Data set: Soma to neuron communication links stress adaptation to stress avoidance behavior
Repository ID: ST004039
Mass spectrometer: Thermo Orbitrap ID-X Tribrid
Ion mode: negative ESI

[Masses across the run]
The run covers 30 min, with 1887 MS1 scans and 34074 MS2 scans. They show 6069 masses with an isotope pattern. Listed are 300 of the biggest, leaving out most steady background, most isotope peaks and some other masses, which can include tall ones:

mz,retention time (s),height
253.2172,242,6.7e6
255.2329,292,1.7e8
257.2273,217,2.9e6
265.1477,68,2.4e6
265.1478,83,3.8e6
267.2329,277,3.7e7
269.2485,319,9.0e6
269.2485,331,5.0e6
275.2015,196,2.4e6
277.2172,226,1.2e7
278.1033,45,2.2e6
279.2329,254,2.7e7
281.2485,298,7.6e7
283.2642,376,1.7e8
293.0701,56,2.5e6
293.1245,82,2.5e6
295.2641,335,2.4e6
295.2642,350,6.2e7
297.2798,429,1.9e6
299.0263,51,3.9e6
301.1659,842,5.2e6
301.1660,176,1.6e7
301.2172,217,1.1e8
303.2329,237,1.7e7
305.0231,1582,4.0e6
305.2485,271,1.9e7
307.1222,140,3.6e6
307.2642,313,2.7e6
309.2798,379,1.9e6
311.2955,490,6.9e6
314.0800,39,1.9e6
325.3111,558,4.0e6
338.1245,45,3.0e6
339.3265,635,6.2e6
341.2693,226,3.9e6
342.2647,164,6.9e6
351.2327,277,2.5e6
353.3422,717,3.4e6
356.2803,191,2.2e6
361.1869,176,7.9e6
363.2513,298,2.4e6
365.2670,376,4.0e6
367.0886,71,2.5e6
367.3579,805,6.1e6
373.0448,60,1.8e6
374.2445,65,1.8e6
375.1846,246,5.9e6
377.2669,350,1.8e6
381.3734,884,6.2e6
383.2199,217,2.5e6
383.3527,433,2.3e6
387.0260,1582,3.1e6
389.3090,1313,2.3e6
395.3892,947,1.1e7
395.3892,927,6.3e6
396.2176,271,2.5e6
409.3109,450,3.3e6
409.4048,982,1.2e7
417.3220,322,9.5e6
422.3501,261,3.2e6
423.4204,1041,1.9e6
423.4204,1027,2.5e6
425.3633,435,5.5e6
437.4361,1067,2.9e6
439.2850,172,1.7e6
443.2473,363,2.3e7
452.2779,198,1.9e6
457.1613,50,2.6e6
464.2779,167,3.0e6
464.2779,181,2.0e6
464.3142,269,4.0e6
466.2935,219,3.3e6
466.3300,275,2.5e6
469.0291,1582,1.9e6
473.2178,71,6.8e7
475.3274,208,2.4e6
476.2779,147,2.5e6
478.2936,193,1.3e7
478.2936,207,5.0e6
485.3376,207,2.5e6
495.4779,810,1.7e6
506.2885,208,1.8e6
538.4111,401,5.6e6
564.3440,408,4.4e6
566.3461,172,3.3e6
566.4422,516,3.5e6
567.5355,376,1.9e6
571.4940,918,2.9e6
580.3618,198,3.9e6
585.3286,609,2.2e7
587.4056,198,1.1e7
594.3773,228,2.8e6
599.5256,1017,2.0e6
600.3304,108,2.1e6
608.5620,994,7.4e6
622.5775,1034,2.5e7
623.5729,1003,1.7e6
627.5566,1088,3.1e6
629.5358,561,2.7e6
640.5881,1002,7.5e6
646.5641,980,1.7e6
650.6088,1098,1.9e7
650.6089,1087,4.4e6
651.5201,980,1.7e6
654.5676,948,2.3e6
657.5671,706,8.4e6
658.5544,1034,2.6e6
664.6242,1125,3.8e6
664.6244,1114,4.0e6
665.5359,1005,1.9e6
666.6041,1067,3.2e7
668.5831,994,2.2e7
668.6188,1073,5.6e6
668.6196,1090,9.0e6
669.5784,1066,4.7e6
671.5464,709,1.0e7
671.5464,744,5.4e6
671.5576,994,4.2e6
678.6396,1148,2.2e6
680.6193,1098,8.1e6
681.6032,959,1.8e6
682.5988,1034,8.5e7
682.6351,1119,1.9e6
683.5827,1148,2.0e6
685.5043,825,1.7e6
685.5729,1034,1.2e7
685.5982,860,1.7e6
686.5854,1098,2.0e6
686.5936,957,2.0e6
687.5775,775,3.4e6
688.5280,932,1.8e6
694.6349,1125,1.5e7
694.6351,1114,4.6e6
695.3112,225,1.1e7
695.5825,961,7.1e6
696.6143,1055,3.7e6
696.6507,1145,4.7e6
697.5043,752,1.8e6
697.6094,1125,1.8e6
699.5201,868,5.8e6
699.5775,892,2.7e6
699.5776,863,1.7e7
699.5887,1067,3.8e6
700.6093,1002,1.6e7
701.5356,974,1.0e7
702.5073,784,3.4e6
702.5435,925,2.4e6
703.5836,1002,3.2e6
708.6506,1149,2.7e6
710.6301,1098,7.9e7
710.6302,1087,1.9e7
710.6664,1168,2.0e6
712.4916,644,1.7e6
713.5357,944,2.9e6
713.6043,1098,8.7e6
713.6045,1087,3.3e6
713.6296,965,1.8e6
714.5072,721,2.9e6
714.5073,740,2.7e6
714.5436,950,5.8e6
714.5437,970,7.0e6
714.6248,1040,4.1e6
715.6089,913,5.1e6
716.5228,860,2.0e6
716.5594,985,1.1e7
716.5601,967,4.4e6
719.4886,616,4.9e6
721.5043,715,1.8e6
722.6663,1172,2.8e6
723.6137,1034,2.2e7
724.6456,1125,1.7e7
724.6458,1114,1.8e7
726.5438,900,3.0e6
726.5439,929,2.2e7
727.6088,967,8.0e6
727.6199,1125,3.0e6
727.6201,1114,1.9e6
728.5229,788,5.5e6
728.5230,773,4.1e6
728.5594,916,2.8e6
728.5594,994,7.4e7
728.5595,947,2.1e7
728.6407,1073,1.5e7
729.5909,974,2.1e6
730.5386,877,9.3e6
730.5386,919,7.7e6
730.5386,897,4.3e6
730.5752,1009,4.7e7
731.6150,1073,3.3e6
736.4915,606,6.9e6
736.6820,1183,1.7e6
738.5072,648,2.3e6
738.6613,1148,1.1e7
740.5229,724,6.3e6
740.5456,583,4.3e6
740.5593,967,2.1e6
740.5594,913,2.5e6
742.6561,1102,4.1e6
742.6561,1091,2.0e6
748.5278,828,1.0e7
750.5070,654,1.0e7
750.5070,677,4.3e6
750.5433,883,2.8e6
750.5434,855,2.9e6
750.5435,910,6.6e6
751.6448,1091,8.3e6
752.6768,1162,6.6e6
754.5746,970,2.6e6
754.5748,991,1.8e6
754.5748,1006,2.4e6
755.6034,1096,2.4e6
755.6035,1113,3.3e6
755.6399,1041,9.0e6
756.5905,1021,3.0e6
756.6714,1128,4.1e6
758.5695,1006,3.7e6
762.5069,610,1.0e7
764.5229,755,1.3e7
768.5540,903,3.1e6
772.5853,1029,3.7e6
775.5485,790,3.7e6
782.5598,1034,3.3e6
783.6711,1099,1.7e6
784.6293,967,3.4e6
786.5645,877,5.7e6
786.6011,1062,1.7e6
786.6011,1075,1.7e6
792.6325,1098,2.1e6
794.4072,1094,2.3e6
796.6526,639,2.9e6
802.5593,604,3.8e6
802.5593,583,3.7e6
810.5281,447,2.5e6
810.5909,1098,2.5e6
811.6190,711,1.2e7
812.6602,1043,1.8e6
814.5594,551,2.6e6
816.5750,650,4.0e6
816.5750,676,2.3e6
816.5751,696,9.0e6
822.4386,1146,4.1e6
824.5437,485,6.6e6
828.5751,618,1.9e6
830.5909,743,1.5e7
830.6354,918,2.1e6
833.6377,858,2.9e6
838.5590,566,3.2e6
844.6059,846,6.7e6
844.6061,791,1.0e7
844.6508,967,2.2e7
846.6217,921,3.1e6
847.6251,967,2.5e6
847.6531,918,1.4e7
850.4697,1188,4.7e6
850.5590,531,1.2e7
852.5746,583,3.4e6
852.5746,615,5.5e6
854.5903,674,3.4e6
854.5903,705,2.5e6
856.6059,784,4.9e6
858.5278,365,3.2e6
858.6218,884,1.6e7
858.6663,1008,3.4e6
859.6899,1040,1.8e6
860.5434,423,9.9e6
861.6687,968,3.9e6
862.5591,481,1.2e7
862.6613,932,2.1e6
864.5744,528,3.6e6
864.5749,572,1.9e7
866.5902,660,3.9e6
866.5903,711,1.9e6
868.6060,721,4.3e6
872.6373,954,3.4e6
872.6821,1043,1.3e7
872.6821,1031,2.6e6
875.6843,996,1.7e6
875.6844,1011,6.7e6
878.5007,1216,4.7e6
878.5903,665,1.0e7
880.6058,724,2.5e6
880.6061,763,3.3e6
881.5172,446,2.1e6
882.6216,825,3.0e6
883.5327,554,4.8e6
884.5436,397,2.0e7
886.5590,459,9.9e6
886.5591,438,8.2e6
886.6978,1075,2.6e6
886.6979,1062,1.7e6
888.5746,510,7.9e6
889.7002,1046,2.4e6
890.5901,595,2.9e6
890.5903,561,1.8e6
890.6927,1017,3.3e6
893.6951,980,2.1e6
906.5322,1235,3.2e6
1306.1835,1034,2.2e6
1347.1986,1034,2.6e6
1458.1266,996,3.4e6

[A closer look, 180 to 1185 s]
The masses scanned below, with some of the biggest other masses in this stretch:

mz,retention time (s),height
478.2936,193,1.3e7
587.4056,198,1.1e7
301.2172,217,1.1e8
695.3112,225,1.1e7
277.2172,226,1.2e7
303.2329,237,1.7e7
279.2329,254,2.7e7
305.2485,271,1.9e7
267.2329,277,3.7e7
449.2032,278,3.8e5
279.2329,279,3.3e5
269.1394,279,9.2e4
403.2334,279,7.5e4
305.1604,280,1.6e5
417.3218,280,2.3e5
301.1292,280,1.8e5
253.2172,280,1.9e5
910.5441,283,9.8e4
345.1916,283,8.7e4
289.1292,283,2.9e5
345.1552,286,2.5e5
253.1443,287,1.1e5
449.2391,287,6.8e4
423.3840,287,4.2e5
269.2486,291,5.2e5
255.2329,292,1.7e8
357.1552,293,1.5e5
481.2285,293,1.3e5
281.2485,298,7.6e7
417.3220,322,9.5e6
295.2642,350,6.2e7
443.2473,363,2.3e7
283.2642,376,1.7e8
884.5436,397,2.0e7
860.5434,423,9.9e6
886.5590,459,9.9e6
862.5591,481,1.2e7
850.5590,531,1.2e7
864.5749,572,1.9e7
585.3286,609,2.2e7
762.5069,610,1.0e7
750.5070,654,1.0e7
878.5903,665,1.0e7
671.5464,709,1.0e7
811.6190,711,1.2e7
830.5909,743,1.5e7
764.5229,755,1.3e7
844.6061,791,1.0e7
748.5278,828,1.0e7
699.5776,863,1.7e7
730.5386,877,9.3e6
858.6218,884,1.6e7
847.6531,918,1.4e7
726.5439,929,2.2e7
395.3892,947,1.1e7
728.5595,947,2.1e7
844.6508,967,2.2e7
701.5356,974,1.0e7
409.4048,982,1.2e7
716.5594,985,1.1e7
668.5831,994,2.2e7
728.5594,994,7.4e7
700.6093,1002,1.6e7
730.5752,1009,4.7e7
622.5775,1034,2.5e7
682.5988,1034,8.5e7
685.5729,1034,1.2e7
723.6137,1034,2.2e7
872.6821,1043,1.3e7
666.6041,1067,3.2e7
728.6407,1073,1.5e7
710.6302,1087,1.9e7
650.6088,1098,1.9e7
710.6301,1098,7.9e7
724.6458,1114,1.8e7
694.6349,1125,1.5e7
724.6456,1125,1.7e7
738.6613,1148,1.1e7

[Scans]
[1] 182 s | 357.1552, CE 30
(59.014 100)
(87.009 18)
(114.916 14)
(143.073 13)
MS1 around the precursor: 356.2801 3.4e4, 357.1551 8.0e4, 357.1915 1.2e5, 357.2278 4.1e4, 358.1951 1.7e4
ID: Ion formula C17H25O8-; adduct and structure open. Estimated probability 0.96.
Peak assignments:
  59.014 C2H3O2-
  87.009 C3H3O3-

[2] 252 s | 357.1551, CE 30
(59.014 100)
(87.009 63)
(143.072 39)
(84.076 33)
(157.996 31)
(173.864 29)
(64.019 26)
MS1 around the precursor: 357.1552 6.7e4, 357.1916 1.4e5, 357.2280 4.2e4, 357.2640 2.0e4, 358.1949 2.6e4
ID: Ion formula C17H25O8-; adduct and structure open. Estimated probability 0.96.
Peak assignments:
  59.014 C2H3O2-
  87.009 C3H3O3-
  143.072 C7H11O3-

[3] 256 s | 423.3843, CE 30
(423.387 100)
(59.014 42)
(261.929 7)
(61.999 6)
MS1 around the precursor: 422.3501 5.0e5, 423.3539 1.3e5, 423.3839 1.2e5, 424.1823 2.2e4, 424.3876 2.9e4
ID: Ion formula probably C27H51O3-. A better scan would help confirm this. Estimated probability 0.84. The spectrum may be mixed.
Peak assignments:
  59.014 C2H3O2-
  423.387 C27H51O3- precursor

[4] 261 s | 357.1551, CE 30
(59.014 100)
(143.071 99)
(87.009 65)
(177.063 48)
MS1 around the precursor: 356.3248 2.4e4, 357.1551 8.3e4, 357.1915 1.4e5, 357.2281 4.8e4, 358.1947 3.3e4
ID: Ion formula C17H25O8-; adduct and structure open. A better scan would help confirm this. Estimated probability 0.94. The spectrum may be mixed.
Peak assignments:
  59.014 C2H3O2-
  87.009 C3H3O3-
  143.071 C7H11O3-

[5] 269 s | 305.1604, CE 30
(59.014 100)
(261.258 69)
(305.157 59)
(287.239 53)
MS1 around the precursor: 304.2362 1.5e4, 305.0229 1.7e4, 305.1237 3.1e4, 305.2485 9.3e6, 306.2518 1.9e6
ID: Ion formula probably C14H25O7-. A better scan would help confirm this. The spectrum may be mixed.

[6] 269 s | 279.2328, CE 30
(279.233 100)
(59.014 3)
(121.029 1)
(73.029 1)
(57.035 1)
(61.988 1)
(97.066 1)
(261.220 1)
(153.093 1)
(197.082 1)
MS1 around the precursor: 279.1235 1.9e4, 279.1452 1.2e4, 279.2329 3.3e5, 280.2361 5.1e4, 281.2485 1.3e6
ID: Ion formula C18H31O2-; adduct and structure open. Estimated probability 1.00.
Peak assignments:
  57.035 C3H5O-
  59.014 C2H3O2-
  73.029 C3H5O2-
  97.066 C6H9O-
  153.093 C9H13O2-
  279.233 C18H31O2- precursor

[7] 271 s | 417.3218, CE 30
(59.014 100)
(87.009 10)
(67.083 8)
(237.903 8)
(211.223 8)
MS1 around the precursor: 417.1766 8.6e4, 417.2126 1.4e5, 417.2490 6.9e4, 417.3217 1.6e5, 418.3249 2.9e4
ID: Ion formula C23H45O6-; adduct and structure open. Estimated probability 0.91.
Peak assignments:
  59.014 C2H3O2-
  87.009 C3H3O3-

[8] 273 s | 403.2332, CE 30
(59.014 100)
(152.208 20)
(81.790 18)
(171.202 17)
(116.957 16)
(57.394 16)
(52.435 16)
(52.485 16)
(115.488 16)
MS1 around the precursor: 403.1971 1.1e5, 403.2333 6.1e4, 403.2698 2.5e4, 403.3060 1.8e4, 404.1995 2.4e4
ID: Ion formula C20H35O8-; adduct and structure open. Much of the strong signal is not assigned to this ion. The spectrum may be mixed.

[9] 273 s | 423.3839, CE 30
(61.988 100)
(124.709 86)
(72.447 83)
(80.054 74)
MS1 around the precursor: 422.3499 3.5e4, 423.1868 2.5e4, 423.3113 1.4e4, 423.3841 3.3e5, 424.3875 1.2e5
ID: Ion formula probably C27H51O3-. A better scan would help confirm this. Much of the strong signal is not assigned to this ion.

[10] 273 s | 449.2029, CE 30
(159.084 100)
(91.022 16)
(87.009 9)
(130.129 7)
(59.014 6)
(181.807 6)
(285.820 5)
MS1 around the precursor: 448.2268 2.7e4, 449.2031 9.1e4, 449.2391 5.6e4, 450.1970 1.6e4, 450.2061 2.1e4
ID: Unknown.

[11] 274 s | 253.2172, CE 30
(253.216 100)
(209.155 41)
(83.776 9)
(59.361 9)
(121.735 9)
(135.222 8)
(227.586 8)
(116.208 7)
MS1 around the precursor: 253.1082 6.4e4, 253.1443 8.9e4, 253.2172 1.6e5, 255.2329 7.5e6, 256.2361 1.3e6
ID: Ion formula C16H29O2-; adduct and structure open. A better scan would help confirm this. The spectrum may be mixed.

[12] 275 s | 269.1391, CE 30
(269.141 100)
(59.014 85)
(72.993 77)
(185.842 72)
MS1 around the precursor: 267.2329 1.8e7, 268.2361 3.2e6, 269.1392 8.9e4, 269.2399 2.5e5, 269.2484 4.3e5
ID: Ion formula C14H21O5-; adduct and structure open. Estimated probability 0.90.
Peak assignments:
  59.014 C2H3O2-
  72.993 C2HO3-
  269.141 C14H21O5- precursor

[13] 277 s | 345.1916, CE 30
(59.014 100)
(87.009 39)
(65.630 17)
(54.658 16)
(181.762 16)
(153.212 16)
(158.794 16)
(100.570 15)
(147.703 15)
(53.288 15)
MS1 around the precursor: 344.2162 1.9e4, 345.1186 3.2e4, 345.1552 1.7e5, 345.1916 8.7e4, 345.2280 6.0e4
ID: Ion formula C17H29O7-; adduct and structure open. Estimated probability 0.94. The spectrum may be mixed.
Peak assignments:
  59.014 C2H3O2-
  87.009 C3H3O3-

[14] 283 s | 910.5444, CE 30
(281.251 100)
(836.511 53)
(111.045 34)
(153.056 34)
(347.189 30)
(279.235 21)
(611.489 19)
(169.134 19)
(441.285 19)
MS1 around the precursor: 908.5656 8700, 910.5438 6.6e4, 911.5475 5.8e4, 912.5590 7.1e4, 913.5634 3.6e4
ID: Unknown.

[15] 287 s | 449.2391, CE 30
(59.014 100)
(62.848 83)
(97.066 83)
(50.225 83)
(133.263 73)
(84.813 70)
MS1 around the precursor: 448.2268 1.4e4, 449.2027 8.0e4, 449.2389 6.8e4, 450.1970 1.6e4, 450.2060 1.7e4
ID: Ion formula C21H37O10-; adduct and structure open. This ion alone may not settle the call. Much of the strong signal is not assigned to this ion. The spectrum may be mixed.

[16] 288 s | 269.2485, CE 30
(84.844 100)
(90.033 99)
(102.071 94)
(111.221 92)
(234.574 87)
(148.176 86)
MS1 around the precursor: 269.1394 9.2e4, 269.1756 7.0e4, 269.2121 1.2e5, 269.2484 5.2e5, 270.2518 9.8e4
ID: Ion formula probably C17H33O2-. A better scan would help confirm this. Much of the strong signal is not assigned to this ion.

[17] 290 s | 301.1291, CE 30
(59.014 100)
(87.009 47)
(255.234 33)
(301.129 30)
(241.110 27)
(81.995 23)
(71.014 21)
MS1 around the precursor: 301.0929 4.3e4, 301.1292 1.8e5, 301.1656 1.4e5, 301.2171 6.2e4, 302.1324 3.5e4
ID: Ion formula probably C14H21O7-. Estimated probability 0.57. The spectrum may be mixed.
Peak assignments:
  59.014 C2H3O2-
  71.014 C3H3O2-
  87.009 C3H3O3-
  301.129 C14H21O7- precursor

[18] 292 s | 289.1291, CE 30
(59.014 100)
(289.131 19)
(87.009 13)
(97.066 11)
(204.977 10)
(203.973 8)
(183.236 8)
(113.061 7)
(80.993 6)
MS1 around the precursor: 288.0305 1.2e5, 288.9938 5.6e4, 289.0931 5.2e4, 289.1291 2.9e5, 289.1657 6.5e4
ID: Ion formula probably C13H21O7-. Estimated probability 0.80.
Peak assignments:
  59.014 C2H3O2-
  87.009 C3H3O3-
  97.066 C6H9O-
  113.061 C6H9O2-
  289.131 C13H21O7- precursor

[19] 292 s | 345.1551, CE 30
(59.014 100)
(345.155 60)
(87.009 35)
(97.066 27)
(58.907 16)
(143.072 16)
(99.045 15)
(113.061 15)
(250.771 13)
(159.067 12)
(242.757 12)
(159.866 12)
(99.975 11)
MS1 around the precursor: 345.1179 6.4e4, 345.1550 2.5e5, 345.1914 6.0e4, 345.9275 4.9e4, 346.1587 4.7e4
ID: Ion formula probably C16H25O8-. Estimated probability 0.79.
Peak assignments:
  59.014 C2H3O2-
  87.009 C3H3O3-
  97.066 C6H9O-
  99.045 C5H7O2-
  113.061 C6H9O2-
  143.072 C7H11O3-
  159.067 C7H11O4-
  345.155 C16H25O8- precursor

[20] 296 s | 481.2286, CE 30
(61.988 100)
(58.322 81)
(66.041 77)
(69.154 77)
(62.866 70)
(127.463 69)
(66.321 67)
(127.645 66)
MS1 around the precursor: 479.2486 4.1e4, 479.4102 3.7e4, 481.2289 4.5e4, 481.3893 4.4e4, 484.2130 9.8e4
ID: Ion formula probably C21H37O12-. This ion alone may not settle the call. Much of the strong signal is not assigned to this ion.

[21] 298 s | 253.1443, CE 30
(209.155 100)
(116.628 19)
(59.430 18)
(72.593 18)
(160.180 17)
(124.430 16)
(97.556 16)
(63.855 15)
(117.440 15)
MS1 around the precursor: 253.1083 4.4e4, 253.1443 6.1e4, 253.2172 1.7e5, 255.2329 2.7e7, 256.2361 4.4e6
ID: Ion formula C14H21O4-; adduct and structure open. A better scan would help confirm this. The spectrum may be mixed.

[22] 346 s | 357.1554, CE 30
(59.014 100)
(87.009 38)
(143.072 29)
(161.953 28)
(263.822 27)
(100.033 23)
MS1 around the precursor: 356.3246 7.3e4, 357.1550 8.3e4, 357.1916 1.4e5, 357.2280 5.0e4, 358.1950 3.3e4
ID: Ion formula C17H25O8-; adduct and structure open. Estimated probability 0.96.
Peak assignments:
  59.014 C2H3O2-
  87.009 C3H3O3-
  143.072 C7H11O3-

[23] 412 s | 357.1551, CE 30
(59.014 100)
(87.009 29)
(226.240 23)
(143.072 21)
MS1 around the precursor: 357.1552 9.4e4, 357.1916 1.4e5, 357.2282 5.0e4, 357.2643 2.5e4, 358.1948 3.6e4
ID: Ion formula C17H25O8-; adduct and structure open. Estimated probability 0.96.
Peak assignments:
  59.014 C2H3O2-
  87.009 C3H3O3-
  143.072 C7H11O3-

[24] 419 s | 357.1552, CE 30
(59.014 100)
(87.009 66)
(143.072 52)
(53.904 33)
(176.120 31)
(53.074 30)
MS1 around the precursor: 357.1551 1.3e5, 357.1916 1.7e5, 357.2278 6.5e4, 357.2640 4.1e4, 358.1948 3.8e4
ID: Ion formula C17H25O8-; adduct and structure open. Estimated probability 0.97.
Peak assignments:
  59.014 C2H3O2-
  87.009 C3H3O3-
  143.072 C7H11O3-
  176.120 C12H16O-•

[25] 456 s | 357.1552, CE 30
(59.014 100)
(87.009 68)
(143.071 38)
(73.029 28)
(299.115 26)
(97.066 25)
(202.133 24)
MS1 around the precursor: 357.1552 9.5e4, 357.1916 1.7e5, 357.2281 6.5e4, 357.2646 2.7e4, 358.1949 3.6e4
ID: Ion formula C17H25O8-; adduct and structure open. Estimated probability 0.96.
Peak assignments:
  59.014 C2H3O2-
  73.029 C3H5O2-
  87.009 C3H3O3-
  97.066 C6H9O-
  143.071 C7H11O3-

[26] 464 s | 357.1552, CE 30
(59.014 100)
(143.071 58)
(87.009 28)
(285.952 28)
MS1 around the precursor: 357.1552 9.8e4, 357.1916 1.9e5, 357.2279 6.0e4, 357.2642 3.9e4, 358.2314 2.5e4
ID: Ion formula probably C17H25O8-. Estimated probability 0.90. The spectrum may be mixed.
Peak assignments:
  59.014 C2H3O2-
  87.009 C3H3O3-
  143.071 C7H11O3-

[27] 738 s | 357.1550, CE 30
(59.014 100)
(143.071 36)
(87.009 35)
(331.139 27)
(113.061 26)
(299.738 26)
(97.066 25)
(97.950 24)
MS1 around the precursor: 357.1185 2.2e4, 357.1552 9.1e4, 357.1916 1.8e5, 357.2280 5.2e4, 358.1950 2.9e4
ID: Ion formula C17H25O8-; adduct and structure open. Estimated probability 0.96.
Peak assignments:
  59.014 C2H3O2-
  87.009 C3H3O3-
  97.066 C6H9O-
  113.061 C6H9O2-
  143.071 C7H11O3-

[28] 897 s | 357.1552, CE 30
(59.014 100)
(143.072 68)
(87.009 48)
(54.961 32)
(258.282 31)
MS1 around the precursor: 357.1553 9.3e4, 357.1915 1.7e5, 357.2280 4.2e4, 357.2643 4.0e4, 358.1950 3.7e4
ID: Ion formula probably C17H25O8-. Estimated probability 0.85. The spectrum may be mixed.
Peak assignments:
  59.014 C2H3O2-
  87.009 C3H3O3-
  143.072 C7H11O3-

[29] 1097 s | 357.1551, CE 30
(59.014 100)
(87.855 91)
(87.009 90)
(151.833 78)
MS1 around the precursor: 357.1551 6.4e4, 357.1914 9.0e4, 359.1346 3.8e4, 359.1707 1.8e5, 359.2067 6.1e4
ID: Ion formula C17H25O8-; adduct and structure open. Estimated probability 0.91. The spectrum may be mixed.
Peak assignments:
  59.014 C2H3O2-
  87.009 C3H3O3-

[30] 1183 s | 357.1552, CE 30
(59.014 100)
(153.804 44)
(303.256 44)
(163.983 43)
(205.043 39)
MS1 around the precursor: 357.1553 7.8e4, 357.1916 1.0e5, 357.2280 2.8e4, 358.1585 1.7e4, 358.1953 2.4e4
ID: Ion formula C17H25O8-; adduct and structure open. A better scan would help confirm this. Much of the strong signal is not assigned to this ion. The spectrum may be mixed.

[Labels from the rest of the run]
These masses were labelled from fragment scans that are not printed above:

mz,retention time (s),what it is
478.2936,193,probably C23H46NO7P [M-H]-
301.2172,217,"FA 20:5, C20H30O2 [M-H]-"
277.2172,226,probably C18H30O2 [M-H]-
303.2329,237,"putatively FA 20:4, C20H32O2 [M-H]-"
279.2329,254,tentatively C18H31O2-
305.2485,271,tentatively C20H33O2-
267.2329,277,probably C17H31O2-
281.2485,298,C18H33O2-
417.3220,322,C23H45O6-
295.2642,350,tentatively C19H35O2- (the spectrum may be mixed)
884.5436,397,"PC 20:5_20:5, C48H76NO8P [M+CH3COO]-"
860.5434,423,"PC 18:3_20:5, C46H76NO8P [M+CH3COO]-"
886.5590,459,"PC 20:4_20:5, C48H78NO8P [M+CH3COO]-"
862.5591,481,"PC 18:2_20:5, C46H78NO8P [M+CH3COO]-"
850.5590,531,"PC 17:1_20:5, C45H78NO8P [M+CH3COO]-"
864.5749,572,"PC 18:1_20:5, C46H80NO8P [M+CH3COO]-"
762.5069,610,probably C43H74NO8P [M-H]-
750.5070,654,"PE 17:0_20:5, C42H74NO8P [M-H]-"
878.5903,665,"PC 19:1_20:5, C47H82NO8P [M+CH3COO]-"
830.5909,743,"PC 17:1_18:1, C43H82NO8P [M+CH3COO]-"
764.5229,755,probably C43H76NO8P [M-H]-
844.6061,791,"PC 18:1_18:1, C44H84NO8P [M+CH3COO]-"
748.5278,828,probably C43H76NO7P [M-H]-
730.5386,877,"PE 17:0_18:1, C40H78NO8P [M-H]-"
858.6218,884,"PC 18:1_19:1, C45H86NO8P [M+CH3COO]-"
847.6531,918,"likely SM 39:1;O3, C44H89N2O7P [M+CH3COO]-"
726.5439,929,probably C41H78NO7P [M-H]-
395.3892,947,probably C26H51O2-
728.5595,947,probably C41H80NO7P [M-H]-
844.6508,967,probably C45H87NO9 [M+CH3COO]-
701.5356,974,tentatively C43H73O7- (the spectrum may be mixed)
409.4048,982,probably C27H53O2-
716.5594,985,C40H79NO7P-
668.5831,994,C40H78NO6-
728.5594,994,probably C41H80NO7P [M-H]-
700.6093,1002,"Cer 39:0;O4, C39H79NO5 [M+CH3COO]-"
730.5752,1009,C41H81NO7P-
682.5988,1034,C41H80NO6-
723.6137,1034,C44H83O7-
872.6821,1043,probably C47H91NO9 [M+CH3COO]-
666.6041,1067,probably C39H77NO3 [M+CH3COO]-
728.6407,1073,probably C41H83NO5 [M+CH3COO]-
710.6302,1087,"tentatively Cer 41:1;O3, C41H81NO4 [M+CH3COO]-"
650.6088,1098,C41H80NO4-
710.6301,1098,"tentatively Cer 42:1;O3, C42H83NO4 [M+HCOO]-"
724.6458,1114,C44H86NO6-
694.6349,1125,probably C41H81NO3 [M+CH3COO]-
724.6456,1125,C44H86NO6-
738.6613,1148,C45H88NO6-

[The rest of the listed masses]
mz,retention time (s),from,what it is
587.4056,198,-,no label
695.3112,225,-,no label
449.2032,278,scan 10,no label
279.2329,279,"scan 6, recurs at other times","C18H31O2- (perhaps background, or a peak's tail)"
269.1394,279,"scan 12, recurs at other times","C14H21O5- (perhaps background, or a peak's tail)"
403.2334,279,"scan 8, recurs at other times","probably C20H35O8- (the spectrum may be mixed) (perhaps background, or a peak's tail)"
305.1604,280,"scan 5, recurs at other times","tentatively C14H25O7- (the spectrum may be mixed) (perhaps background, or a peak's tail)"
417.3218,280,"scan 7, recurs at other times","C23H45O6- (perhaps background, or a peak's tail)"
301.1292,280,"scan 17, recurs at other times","tentatively C14H21O7- (the spectrum may be mixed) (perhaps background, or a peak's tail)"
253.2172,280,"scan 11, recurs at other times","probably C16H29O2- (the spectrum may be mixed) (perhaps background, or a peak's tail)"
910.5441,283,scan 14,no label
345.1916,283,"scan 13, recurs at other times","C17H29O7- (the spectrum may be mixed) (perhaps background, or a peak's tail)"
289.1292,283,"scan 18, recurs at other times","tentatively C13H21O7- (perhaps background, or a peak's tail)"
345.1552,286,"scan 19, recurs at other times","tentatively C16H25O8- (perhaps background, or a peak's tail)"
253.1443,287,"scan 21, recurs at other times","probably C14H21O4- (the spectrum may be mixed) (perhaps background, or a peak's tail)"
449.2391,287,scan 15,probably C21H37O10- (the spectrum may be mixed)
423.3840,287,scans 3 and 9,tentatively C27H51O3- (the spectrum may be mixed)
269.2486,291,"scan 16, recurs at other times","tentatively C17H33O2- (the spectrum may be mixed) (perhaps background, or a peak's tail)"
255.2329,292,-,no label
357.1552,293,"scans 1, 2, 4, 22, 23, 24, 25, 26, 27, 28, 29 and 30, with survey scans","probably an isotope peak of 355.1578, and not the ion that its scan alone suggests"
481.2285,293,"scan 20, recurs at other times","tentatively C21H37O12- (the spectrum may be mixed) (perhaps background, or a peak's tail)"
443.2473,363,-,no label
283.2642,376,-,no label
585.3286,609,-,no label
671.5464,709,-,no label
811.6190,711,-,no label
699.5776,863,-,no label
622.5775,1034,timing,probably [M-H]- of the molecule that gives 682.5988 (C39H77NO4)
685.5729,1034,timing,probably [M+NO3]- of the molecule that gives 682.5988 (C39H77NO4)

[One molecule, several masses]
- At 1034 s, 3 masses probably come from one molecule, C39H77NO4: 682.5988 [M+CH3COO]-, 622.5775 [M-H]- and 685.5729 [M+NO3]-.